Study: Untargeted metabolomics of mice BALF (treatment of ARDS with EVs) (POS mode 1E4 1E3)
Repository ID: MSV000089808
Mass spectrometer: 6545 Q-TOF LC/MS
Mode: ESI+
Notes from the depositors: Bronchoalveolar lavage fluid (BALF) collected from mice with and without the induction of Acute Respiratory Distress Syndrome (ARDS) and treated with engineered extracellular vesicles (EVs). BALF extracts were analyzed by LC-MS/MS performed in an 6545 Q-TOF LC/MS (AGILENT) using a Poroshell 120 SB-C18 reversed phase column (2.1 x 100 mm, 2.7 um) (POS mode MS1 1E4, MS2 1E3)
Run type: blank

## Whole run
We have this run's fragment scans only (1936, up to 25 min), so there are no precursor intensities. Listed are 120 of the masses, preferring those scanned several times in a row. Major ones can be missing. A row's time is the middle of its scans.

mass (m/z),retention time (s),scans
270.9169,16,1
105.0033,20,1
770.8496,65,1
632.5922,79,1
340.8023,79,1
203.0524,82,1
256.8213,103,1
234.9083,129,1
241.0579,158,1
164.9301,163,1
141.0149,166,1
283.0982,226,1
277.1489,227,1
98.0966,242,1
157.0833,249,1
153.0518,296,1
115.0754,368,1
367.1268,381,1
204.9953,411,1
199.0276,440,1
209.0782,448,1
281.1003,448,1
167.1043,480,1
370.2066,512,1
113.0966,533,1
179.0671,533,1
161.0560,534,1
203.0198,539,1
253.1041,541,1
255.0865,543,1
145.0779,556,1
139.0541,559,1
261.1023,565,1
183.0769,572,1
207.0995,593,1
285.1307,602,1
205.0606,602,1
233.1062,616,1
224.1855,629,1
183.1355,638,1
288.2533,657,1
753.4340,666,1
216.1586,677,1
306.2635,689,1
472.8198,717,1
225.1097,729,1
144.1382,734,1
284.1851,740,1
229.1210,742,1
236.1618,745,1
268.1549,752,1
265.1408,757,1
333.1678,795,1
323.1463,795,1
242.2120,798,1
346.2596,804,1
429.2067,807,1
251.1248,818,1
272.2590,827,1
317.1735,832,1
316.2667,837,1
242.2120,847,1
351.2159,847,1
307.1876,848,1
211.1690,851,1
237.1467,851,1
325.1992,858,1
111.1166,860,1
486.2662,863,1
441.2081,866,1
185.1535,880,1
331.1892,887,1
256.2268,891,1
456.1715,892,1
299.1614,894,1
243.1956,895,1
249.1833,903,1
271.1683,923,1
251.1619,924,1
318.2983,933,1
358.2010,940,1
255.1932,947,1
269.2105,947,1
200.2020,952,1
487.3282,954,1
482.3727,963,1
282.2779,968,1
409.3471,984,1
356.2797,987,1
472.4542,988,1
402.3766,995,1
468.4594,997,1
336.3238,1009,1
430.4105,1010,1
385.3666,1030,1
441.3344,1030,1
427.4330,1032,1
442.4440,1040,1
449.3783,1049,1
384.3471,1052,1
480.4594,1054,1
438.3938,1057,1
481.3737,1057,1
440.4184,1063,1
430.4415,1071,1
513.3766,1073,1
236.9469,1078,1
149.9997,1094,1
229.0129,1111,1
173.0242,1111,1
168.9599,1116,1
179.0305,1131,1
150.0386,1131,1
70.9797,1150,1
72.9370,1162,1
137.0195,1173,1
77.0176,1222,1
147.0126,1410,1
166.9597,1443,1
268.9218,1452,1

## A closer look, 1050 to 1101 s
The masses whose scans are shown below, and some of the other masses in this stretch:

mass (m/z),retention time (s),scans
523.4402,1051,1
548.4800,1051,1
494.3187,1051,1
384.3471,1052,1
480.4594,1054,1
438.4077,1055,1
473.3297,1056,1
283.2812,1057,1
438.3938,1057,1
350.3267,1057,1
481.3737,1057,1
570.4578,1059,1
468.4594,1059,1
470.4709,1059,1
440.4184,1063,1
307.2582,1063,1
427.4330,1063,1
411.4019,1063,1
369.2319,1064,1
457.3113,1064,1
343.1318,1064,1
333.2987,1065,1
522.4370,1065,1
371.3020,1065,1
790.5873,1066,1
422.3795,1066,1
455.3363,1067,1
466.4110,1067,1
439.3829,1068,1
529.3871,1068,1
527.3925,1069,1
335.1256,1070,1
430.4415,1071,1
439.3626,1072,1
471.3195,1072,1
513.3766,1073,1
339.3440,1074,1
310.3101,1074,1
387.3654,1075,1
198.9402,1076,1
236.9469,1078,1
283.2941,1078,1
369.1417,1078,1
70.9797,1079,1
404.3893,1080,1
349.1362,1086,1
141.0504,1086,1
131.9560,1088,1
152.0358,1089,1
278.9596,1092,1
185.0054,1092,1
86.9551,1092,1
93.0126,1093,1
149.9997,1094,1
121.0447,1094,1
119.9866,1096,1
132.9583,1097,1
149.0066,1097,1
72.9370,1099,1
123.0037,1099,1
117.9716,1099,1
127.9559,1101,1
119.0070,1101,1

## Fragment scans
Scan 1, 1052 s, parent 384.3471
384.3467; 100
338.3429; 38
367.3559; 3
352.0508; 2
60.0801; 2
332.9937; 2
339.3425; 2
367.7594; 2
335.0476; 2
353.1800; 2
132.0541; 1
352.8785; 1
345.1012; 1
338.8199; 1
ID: Tentative composition C23H46NO3+.
Peak formulas, by exact mass:
m/z 384.3467 precursor
m/z 338.3429 C22H44NO+ (loss of CH2O2)
m/z 60.0801 C3H10N+

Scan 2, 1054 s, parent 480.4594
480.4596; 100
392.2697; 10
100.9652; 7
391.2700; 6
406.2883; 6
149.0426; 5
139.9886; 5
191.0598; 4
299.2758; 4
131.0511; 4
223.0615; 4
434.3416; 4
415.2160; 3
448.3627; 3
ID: No annotation.

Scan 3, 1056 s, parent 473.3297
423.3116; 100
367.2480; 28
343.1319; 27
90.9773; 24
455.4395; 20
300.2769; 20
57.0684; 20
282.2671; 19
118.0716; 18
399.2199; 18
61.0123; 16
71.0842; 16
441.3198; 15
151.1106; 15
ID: Unknown.

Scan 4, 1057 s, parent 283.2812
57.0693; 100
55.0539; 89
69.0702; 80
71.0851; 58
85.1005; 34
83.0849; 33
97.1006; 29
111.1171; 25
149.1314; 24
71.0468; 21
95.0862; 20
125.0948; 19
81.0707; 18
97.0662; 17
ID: Unassigned.

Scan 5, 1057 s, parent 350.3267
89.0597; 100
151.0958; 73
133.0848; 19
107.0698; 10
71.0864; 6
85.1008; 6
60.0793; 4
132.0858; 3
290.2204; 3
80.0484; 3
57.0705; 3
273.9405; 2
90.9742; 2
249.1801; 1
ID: Likely 2-[2-(2-tridecoxyethoxy)ethoxy]ethanol, CCCCCCCCCCCCCOCCOCCOCCO or a close isomer (C19H40O4, [M+NH4]+). Class: Organooxygen compounds.
Peak formulas, by exact mass:
m/z 151.0958 C6H15O4+
m/z 107.0698 C4H11O3+
m/z 85.1008 C6H13+
m/z 71.0864 C5H11+

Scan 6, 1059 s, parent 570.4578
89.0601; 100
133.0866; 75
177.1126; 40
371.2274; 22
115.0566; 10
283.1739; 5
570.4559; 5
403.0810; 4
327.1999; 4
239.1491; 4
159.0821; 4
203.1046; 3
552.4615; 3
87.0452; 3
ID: Likely formula C29H60O9 ([M+NH4]+, ion C29H64NO9+).
Peak formulas, by exact mass:
m/z 570.4559 precursor
m/z 371.2274 C16H35O9+
m/z 327.1999 C14H31O8+
m/z 283.1739 C12H27O7+
m/z 177.1126 C8H17O4+
m/z 133.0866 C6H13O3+
m/z 89.0601 C4H9O2+
Chance of each structure for C29H60O9 [M+NH4]+:
CCCCCCCCCCCC(C)OCCOCCOCCOCCOCCOCCOCCOCCO: 26%
CCCCCCCCCCCCCOCCOCCOCCOCCOCCOCCOCCOCCO: 14%
CCCCCCCCCCC(CC)OCCOCCOCCOCCOCCOCCOCCOCCO (in silico): 4%
CCCCCCC(CCCCCC)OCCOCCOCCOCCOCCOCCOCCOCCO (in silico): 3%
not listed: 53%

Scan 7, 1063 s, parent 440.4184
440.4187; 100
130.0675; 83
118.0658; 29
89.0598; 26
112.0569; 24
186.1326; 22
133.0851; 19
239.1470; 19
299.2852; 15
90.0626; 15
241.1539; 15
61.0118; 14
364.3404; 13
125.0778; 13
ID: Not annotated.

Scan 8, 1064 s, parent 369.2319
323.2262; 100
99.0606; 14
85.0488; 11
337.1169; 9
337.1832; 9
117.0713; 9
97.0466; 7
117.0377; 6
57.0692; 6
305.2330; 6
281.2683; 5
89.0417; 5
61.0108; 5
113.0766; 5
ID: Losses from the precursor: CH2O2 to 323.2262. Formula candidates: C18H33N4O2S+, score 0.10.

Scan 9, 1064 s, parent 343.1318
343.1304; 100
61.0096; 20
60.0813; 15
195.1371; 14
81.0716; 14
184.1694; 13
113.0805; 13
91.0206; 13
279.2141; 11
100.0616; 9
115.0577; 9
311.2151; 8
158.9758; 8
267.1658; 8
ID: No confident match or formula.

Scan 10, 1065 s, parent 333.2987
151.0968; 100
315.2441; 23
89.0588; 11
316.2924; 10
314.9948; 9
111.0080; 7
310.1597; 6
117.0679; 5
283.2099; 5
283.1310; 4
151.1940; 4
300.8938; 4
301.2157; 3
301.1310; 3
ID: Formula candidates: C19H41O4+, score 0.13.

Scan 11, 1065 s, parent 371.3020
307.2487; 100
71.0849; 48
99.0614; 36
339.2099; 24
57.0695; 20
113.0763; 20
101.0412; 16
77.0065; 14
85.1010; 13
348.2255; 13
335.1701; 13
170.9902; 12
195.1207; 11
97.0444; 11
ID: Unknown.

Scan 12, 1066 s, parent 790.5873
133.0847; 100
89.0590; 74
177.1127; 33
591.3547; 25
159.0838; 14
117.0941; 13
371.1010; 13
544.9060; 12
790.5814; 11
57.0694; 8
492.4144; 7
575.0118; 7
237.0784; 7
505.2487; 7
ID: Not annotated.

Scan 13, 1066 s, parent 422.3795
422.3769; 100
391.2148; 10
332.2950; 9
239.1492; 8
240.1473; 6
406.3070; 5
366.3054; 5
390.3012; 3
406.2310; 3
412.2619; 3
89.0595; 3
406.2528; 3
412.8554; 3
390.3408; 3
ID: Not annotated.

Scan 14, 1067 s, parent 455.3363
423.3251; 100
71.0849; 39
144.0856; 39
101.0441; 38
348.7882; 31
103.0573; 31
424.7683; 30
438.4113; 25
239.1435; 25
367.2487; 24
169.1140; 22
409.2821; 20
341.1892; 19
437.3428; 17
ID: No annotation.

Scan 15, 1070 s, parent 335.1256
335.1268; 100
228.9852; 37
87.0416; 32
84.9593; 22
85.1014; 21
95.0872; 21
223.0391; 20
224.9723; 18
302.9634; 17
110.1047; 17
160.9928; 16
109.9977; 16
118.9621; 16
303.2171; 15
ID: No annotation.

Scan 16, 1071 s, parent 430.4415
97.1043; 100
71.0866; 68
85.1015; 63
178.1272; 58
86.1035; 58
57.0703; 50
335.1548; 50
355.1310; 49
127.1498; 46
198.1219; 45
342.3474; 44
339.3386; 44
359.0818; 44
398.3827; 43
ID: Unassigned.

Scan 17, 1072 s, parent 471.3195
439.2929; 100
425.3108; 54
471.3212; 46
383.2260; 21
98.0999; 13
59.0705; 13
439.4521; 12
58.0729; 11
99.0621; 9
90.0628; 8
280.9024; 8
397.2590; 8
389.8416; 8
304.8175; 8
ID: Losses from the precursor: CH4O to 439.2929, CH2O2 to 425.3108. Formula candidates: C23H43N4O6+, score 0.09.

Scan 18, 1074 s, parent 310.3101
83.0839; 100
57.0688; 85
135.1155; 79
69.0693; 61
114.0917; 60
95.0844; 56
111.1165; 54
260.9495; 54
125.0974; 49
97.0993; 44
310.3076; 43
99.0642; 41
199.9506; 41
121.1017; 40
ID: A weak lead: FA 20:1 amide, C20H39NO, [M+H]+. Some main peaks are unassigned, so the spectrum may be mixed.

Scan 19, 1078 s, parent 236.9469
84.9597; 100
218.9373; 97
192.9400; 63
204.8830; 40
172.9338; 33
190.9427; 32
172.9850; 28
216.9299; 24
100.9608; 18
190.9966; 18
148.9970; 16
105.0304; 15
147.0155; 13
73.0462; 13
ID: Tentative composition C6H3Cl2N2O4+. A better scan would help confirm this. Some main peaks are unassigned, so the spectrum may be mixed.

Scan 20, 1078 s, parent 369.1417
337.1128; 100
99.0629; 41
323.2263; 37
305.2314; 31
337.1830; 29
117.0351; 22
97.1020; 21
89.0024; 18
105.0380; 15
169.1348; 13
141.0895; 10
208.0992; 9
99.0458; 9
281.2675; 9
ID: Losses from the precursor: CH4O to 337.1128.

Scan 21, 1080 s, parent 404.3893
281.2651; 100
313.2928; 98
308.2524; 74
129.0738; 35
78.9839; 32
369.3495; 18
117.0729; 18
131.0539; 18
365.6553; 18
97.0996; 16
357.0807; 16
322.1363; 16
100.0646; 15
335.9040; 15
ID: Losses from the precursor: H2O + NH3 to 369.3495.

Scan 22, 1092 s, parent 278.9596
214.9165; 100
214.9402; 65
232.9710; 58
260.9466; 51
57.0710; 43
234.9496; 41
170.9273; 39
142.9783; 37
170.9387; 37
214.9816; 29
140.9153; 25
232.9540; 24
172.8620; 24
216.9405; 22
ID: Losses from the precursor: H2O to 260.9466, CH2O2 to 232.9540.

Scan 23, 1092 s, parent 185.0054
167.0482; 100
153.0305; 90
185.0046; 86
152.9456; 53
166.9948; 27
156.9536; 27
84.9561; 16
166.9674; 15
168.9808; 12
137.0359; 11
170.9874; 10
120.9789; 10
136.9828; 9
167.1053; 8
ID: Tentative composition C5H6NaO6+. A better scan would help confirm this.

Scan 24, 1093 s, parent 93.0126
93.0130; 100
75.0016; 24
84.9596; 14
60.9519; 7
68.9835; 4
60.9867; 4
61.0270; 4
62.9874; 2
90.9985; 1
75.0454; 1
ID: Tentative composition CH5N2OS+. A better scan would help confirm this.

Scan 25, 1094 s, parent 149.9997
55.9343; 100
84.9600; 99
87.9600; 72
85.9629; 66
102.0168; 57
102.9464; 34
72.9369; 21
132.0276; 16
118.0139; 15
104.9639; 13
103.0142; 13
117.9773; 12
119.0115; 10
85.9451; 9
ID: Reads as inorganic or metal-containing ion.

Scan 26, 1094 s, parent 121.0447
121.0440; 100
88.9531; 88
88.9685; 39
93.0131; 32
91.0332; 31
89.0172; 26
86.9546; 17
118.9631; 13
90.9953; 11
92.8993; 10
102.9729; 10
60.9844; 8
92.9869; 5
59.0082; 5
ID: Losses from the precursor: C2H4 to 93.0131, CH2O to 91.0332, CH4O to 89.0172.

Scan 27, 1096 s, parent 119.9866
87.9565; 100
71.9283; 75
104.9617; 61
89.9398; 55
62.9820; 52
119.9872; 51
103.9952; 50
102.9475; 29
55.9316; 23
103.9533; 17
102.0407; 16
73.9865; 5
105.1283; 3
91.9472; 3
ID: Reads as inorganic or metal-containing ion. A better scan would help confirm this.

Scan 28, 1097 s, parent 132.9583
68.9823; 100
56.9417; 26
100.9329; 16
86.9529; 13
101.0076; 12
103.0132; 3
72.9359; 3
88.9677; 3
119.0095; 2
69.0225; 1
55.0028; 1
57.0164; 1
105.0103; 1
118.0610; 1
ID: Reads as inorganic or metal-containing ion.

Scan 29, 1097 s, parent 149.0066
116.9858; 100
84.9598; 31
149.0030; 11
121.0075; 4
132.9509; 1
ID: Reads as inorganic or metal-containing ion.

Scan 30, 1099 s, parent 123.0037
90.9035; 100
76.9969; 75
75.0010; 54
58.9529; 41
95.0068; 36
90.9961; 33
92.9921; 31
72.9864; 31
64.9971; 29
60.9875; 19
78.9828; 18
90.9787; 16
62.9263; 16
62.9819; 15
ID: Losses from the precursor: CH2O to 92.9921, CH2O2 to 76.9969, CH4S to 75.0010, C2H4O2 to 62.9819.

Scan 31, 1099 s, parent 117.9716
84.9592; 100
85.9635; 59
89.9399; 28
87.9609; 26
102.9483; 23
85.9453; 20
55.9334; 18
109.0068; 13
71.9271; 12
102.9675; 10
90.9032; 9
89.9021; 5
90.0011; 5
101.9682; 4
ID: Reads as inorganic or metal-containing ion.

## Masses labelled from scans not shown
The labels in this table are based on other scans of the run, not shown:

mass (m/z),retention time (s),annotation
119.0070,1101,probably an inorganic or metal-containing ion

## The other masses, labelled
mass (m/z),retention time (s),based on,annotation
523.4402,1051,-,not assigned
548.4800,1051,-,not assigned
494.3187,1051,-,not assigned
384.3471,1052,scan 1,tentatively C23H46NO3+
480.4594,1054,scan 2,not assigned
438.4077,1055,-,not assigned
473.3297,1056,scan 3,not assigned
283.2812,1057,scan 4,not assigned
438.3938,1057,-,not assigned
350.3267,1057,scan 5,"likely 2-[2-(2-tridecoxyethoxy)ethoxy]ethanol or an isomer, C19H40O4 [M+NH4]+, usually a lab contaminant"
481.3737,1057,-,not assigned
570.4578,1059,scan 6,probably C29H60O9 [M+NH4]+
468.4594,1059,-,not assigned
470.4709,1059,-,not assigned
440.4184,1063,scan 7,not assigned
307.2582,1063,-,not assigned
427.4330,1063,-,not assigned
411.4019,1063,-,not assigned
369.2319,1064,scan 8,not assigned
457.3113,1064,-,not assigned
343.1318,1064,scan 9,not assigned
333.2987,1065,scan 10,not assigned
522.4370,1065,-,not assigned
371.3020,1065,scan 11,not assigned
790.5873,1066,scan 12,not assigned
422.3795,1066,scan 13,not assigned
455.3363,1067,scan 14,not assigned
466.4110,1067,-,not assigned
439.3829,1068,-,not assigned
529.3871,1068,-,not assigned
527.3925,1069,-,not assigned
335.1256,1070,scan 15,not assigned
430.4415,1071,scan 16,not assigned
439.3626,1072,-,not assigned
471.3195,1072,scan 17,not assigned
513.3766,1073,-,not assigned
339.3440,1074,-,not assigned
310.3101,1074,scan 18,"tentatively FA 20:1 amide, C20H39NO [M+H]+ (the spectrum may be mixed)"
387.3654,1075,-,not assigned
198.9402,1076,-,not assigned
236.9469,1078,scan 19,tentatively C6H3Cl2N2O4+ (the spectrum may be mixed)
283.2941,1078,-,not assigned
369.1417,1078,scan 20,not assigned
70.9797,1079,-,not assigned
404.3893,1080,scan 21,not assigned
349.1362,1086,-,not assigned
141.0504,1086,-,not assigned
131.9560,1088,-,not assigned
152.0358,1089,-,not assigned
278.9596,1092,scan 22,not assigned
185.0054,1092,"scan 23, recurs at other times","tentatively C5H6NaO6+ (perhaps background, or a peak's tail)"
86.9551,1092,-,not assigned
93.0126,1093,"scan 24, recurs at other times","tentatively CH5N2OS+ (perhaps background, or a peak's tail)"
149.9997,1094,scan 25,probably an inorganic or metal-containing ion
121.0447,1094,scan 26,not assigned
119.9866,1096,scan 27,probably an inorganic or metal-containing ion
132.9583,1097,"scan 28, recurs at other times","probably an inorganic or metal-containing ion (perhaps background, or a peak's tail)"
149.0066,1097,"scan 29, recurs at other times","probably an inorganic or metal-containing ion (perhaps background, or a peak's tail)"
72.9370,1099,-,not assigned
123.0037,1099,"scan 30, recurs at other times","not assigned (perhaps background, or a peak's tail)"
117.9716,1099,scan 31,probably an inorganic or metal-containing ion
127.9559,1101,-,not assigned